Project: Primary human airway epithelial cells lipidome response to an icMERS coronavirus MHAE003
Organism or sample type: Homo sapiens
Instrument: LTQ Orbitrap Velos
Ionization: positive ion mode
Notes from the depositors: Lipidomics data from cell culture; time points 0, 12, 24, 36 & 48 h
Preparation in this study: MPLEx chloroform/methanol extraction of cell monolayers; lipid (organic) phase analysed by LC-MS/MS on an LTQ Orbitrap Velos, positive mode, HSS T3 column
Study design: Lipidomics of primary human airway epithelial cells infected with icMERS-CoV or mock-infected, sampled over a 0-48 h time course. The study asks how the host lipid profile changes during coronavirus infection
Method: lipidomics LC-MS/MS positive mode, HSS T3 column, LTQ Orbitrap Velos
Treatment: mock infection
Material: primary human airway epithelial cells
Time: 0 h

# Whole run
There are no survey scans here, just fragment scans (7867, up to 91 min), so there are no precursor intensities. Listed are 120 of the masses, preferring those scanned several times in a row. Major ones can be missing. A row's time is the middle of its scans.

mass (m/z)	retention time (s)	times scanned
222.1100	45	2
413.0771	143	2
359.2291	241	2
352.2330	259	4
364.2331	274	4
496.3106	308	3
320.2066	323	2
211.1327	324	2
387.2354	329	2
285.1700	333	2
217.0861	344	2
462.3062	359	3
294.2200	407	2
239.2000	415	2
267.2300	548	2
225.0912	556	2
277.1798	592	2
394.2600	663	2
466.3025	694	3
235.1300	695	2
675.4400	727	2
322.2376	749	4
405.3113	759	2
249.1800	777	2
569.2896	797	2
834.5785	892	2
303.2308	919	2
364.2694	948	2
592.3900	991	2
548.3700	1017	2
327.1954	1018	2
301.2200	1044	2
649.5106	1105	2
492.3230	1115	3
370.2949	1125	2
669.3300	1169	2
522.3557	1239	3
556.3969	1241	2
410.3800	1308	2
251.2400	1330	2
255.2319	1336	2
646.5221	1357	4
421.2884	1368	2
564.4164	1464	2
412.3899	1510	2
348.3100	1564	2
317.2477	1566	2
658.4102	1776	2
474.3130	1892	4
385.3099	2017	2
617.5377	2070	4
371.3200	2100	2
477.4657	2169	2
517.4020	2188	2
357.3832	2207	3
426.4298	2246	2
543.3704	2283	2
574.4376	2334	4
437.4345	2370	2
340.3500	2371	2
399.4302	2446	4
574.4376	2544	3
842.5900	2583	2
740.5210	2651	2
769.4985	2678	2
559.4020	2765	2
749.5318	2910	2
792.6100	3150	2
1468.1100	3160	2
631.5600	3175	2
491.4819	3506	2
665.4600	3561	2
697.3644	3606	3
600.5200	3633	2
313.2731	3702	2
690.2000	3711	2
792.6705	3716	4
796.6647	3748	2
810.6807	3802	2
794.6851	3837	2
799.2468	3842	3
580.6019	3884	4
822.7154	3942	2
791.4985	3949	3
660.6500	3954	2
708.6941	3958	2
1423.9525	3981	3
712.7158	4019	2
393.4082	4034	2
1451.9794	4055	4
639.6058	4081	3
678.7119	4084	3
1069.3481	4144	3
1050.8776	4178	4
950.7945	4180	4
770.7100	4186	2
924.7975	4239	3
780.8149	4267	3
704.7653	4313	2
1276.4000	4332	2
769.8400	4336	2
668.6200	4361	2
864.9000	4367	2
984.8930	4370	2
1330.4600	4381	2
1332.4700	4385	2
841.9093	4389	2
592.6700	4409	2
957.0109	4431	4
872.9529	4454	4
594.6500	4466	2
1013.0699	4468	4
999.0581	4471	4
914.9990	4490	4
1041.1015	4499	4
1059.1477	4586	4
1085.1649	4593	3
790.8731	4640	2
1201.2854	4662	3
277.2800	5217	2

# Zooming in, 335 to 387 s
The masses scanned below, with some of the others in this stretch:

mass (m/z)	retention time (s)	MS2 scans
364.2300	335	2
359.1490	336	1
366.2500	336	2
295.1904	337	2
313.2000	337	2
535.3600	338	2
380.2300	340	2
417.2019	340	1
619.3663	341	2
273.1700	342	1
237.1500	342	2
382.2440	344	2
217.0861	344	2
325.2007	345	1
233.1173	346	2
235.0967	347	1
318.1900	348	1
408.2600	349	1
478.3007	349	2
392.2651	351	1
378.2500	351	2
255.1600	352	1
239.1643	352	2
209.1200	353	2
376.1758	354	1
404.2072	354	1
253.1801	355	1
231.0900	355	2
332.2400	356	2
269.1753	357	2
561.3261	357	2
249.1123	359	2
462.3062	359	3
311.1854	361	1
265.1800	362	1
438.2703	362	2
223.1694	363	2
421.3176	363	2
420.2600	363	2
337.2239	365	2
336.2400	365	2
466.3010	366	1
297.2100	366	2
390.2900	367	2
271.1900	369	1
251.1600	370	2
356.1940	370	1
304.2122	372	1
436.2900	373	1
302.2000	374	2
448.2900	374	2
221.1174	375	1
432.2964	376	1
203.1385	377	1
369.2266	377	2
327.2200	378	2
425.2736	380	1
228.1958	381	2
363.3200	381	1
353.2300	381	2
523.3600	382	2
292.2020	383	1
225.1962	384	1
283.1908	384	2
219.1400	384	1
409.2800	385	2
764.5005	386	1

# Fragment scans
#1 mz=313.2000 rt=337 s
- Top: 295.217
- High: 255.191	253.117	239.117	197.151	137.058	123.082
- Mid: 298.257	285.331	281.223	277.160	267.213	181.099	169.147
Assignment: Ion formula probably C17H29O5+. This ion alone may not settle the call. Much of the strong signal is not assigned to this ion.

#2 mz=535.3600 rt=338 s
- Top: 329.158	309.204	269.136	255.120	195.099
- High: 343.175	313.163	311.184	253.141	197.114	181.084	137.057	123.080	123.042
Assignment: No formula scored well. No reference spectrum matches.

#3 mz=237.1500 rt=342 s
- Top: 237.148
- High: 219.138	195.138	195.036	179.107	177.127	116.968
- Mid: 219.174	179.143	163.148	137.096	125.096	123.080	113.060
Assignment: Ion formula probably C14H21O3+. Confidence 0.85.
Peaks: 237.148 = precursor; 219.138 = C14H19O2+ (loss of H2O); 195.138 = C12H19O2+ (loss of C2H2O); 179.143 = C12H19O+ (loss of C2H2O2); 179.107 = C11H15O2+ (loss of C3H6O); 177.127 = C12H17O+ (loss of C2H4O2); 163.148 = C12H19+ (loss of C2H2O3); 137.096 = C9H13O+ (loss of C5H8O2); 125.096 = C8H13O+ (loss of C6H8O2); 123.080 = C8H11O+ (loss of C6H10O2); 113.060 = C6H9O2+ (loss of C8H12O)

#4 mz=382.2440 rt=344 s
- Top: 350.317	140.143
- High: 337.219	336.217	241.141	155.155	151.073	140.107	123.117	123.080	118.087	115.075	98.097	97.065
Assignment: Low-mass fragments fit 155.155 C9H19N2+, 140.143 C9H18N+, 123.117 C9H15+, 118.087 C5H12NO2+, 98.097 C6H12N+. No formula scored well. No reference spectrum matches.

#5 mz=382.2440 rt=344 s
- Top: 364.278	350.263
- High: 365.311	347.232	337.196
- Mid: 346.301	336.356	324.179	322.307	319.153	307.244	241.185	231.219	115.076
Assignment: Low-mass fragments fit 115.076 C6H11O2+. No formula scored well. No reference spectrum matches.

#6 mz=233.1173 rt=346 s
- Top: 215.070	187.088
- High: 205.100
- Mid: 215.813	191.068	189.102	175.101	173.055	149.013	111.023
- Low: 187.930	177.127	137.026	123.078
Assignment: Composition C14H17O3+; not identified further. A better scan would help confirm this. Much of the strong signal is not assigned to this ion.

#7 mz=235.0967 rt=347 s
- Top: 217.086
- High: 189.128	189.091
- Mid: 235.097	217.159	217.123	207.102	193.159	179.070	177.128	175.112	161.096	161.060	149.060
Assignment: Ion C13H15O4+, likely [M+H]+ of C13H14O4; structure open. Confidence 0.95.
Peaks: 235.097 = precursor; 217.086 = C13H13O3+ (loss of H2O); 207.102 = C12H15O3+ (loss of CO); 189.091 = C12H13O2+ (loss of CH2O2); 179.070 = C10H11O3+ (loss of C3H4O); 161.096 = C11H13O+ (loss of C2H2O3); 161.060 = C10H9O2+ (loss of C3H6O2); 149.060 = C9H9O2+ (loss of C4H6O2)

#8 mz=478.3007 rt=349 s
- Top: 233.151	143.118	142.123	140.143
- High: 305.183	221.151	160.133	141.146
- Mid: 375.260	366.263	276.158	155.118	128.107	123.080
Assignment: Low-mass fragments fit 140.143 C9H18N+. No formula scored well. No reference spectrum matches.

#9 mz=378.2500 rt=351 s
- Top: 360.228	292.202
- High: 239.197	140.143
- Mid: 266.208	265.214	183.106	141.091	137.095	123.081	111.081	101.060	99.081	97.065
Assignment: Low-mass fragments fit 140.143 C9H18N+, 123.081 C8H11O+. No formula scored well. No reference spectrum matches.

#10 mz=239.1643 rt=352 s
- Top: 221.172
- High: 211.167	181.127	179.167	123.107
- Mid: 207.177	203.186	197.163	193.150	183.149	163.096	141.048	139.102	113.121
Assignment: Composition C14H23O3+; not identified further. A better scan would help confirm this. Much of the strong signal is not assigned to this ion.

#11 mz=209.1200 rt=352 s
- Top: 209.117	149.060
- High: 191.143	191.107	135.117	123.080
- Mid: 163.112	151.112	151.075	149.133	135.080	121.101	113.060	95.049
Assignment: No formula scored well. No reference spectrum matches.

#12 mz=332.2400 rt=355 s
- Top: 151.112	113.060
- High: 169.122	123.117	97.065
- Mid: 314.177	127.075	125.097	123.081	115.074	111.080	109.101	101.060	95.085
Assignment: Low-mass fragments fit 123.117 C9H15+, 123.081 C8H11O+, 109.101 C8H13+, 95.085 C7H11+. No formula scored well. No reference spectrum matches.

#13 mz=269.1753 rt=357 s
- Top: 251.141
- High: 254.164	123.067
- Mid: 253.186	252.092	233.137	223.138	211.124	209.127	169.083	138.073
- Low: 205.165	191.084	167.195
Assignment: Composition C15H25O4+; not identified further. A better scan would help confirm this. Much of the strong signal is not assigned to this ion.

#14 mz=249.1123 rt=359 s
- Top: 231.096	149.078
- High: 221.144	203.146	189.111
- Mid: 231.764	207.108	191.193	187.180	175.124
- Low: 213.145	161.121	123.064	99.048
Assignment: Composition C14H17O4+; not identified further. A better scan would help confirm this. Much of the strong signal is not assigned to this ion.

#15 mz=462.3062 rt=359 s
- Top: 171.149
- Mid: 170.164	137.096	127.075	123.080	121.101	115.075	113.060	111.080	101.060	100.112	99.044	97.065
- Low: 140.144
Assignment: Low-mass fragments fit 121.101 C9H13+, 100.112 C6H14N+. No formula scored well. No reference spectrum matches.

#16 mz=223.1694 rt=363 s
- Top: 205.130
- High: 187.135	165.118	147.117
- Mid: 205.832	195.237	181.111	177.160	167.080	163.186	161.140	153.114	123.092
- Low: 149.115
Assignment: Composition C14H23O2+; not identified further. A better scan would help confirm this. Much of the strong signal is not assigned to this ion.

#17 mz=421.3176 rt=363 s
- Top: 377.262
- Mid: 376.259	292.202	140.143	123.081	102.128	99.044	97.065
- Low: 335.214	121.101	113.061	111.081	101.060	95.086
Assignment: Precursor loses C2H7N to 376.259. Low-mass fragments fit 140.143 C9H18N+, 102.128 C6H16N+. No formula scored well. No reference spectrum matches.

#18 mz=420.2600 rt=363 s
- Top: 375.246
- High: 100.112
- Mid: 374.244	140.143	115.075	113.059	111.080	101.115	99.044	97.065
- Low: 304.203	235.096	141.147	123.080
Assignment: Low-mass fragments fit 140.143 C9H18N+, 100.112 C6H14N+. No formula scored well. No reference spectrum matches.

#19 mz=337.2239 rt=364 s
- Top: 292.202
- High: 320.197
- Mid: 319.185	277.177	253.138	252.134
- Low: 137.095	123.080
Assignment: Precursor loses NH3 to 320.197, CH3NO to 292.202. Candidate ion formulas, none certain: C17H29N4O3+, score 0.81. If right, neutral C17H28N4O3, [M+H]+. If C17H29N4O3+: assigned ions: 320.197 C17H26N3O3+, 292.202 C16H26N3O2+, 252.134 C12H18N3O3+. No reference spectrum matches.

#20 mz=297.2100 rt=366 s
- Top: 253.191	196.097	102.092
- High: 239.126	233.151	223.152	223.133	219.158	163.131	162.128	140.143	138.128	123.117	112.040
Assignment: Low-mass fragments fit 162.128 C11H16N+, 140.143 C9H18N+, 138.128 C9H16N+, 123.117 C9H15+. No formula scored well. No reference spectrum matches.

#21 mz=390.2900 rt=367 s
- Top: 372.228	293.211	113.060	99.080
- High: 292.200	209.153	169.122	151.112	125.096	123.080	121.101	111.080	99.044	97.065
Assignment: Low-mass fragments fit 121.101 C9H13+. No formula scored well. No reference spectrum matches.

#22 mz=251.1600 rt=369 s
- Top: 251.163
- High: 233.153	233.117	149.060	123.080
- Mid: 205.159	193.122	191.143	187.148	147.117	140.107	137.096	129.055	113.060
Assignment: No formula scored well. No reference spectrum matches.

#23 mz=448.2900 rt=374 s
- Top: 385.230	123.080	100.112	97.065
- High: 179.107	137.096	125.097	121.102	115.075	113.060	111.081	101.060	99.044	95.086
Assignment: Ion formula probably C22H42NO8+. Confidence 0.79.
Peaks: 179.107 = C11H15O2+; 137.096 = C9H13O+; 125.097 = C8H13O+; 123.080 = C8H11O+; 121.102 = C9H13+; 115.075 = C6H11O2+; 113.060 = C6H9O2+; 111.081 = C7H11O+; 101.060 = C5H9O2+; 100.112 = C6H14N+; 99.044 = C5H7O2+; 97.065 = C6H9O+; 95.086 = C7H11+

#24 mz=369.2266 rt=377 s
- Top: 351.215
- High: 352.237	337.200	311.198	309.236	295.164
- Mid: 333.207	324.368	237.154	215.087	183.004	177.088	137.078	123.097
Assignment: Ion formula probably C20H33O6+. Much of the strong signal is not assigned to this ion.

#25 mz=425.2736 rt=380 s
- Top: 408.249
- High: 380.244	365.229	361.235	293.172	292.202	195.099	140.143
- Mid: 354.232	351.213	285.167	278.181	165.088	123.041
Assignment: Precursor loses NH3 to 408.249. Low-mass fragments fit 140.143 C9H18N+. Candidate ion formulas, none certain: C21H37N4O5+, score 0.40; C19H38N4NaO5+, score 0.11. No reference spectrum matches.

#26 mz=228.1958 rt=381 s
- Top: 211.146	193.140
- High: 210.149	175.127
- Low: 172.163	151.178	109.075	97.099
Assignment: Composition C13H26NO2+; not identified further. A better scan would help confirm this. Much of the strong signal is not assigned to this ion.

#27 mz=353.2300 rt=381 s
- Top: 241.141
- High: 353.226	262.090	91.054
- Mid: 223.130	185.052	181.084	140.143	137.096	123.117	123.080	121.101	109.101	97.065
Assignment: Ion formula probably C18H34NaO5+. The call may need more than this one scan. Confidence 0.73.
Peaks: 353.226 = precursor; 241.141 = C11H22NaO4+ (loss of C7H12O); 223.130 = C11H20NaO3+ (loss of C7H14O2); 181.084 = C8H14NaO3+ (loss of C10H20O2); 137.096 = C9H13O+; 123.117 = C9H15+; 123.080 = C8H11O+; 121.101 = C9H13+; 109.101 = C8H13+; 97.065 = C6H9O+; 91.054 = C7H7+

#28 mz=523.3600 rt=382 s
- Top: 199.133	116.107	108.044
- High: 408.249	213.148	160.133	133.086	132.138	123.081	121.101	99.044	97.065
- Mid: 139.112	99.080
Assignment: Low-mass fragments fit 132.138 C7H18NO+, 121.101 C9H13+. Candidate ion formulas, none certain: C25H51N2O9+, score 0.08. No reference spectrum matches.

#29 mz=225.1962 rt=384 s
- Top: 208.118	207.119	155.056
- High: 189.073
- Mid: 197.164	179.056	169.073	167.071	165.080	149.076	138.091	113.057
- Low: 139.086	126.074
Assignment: Ion formula probably C13H25N2O+. A better scan would help confirm this. Much of the strong signal is not assigned to this ion.

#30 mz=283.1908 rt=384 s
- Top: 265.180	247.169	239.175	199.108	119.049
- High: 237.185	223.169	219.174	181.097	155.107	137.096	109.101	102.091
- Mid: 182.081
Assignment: Ion formula probably C16H27O4+. Confidence 0.90.
Peaks: 265.180 = C16H25O3+ (loss of H2O); 247.169 = C16H23O2+ (loss of 2 H2O); 237.185 = C15H25O2+ (loss of CH2O2); 223.169 = C14H23O2+ (loss of C2H4O2); 219.174 = C15H23O+ (loss of CH2O2 + H2O); 155.107 = C9H15O2+ (loss of C7H12O2); 137.096 = C9H13O+ (loss of C7H14O3); 119.049 = C8H7O+; 109.101 = C8H13+ (loss of C8H14O4)

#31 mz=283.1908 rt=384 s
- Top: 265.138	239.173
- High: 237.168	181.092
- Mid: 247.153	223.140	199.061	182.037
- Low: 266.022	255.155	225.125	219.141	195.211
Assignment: Ion formula probably C16H27O4+. A better scan would help confirm this. Much of the strong signal is not assigned to this ion.

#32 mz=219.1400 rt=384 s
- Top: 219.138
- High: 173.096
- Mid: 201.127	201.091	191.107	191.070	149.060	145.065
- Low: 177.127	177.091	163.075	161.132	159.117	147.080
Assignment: Ion C14H19O2+, likely [M+H]+ of C14H18O2; structure open. Confidence 0.82.
Peaks: 219.138 = precursor; 201.127 = C14H17O+ (loss of H2O); 191.107 = C12H15O2+ (loss of C2H4); 177.127 = C12H17O+ (loss of C2H2O); 177.091 = C11H13O2+ (loss of C3H6); 173.096 = C12H13O+ (loss of C2H6O); 163.075 = C10H11O2+ (loss of C4H8); 161.132 = C12H17+ (loss of C2H2O2); 159.117 = C12H15+ (loss of C2H4O2); 149.060 = C9H9O2+ (loss of C5H10); 147.080 = C10H11O+ (loss of C4H8O); 145.065 = C10H9O+ (loss of C4H10O)

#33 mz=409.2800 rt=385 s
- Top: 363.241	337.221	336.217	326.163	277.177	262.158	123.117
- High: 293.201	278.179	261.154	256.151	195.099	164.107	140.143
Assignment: Low-mass fragments fit 140.143 C9H18N+, 123.117 C9H15+. Candidate ion formulas, none certain: C21H37N4O4+, score 0.09. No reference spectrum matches.

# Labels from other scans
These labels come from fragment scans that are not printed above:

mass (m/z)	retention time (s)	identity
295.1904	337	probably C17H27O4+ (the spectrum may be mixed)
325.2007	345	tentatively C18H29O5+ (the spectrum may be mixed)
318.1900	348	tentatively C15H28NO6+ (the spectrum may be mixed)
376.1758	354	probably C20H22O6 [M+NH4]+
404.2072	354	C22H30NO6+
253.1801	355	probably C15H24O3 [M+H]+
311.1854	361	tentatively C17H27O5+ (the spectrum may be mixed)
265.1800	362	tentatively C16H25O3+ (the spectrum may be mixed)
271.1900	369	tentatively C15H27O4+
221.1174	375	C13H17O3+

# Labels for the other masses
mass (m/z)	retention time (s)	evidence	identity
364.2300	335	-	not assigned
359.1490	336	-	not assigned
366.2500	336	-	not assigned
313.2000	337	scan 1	tentatively C17H29O5+ (the spectrum may be mixed)
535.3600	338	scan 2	not assigned
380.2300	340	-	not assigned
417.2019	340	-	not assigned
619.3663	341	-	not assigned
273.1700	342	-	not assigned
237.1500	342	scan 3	tentatively C14H21O3+
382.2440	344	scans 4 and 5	not assigned
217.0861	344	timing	probably [M+H-H2O]+ of the molecule that gives 235.0967 (C13H14O4)
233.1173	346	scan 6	probably C14H17O3+ (the spectrum may be mixed)
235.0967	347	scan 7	probably C13H14O4 [M+H]+
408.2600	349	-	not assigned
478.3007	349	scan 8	not assigned
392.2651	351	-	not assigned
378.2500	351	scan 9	not assigned
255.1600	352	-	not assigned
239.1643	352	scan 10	probably C14H23O3+ (the spectrum may be mixed)
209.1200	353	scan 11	not assigned
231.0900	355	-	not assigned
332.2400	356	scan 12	not assigned
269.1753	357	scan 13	probably C15H25O4+ (the spectrum may be mixed)
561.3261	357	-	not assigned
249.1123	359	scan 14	probably C14H17O4+ (the spectrum may be mixed)
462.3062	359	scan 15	not assigned
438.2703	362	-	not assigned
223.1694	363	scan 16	probably C14H23O2+ (the spectrum may be mixed)
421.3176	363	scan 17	not assigned
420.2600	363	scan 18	not assigned
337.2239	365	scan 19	not assigned
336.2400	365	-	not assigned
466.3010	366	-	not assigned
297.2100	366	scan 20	not assigned
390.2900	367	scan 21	not assigned
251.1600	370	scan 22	not assigned
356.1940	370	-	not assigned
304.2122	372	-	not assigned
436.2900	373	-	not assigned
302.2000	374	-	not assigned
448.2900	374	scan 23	tentatively C22H42NO8+
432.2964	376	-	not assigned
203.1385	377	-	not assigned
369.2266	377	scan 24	tentatively C20H33O6+ (the spectrum may be mixed)
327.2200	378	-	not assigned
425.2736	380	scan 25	not assigned
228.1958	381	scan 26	probably C13H26NO2+ (the spectrum may be mixed)
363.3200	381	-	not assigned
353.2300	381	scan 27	tentatively C18H34NaO5+
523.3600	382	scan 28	not assigned
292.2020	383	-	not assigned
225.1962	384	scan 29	tentatively C13H25N2O+ (the spectrum may be mixed)
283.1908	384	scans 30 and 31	tentatively C16H27O4+
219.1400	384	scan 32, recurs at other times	probably C14H18O2 [M+H]+ (perhaps background, or a peak's tail)
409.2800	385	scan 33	not assigned
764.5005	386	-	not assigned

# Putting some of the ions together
- At 347 s, 2 masses probably come from one molecule, C13H14O4: 235.0967 [M+H]+ and 217.0861 [M+H-H2O]+.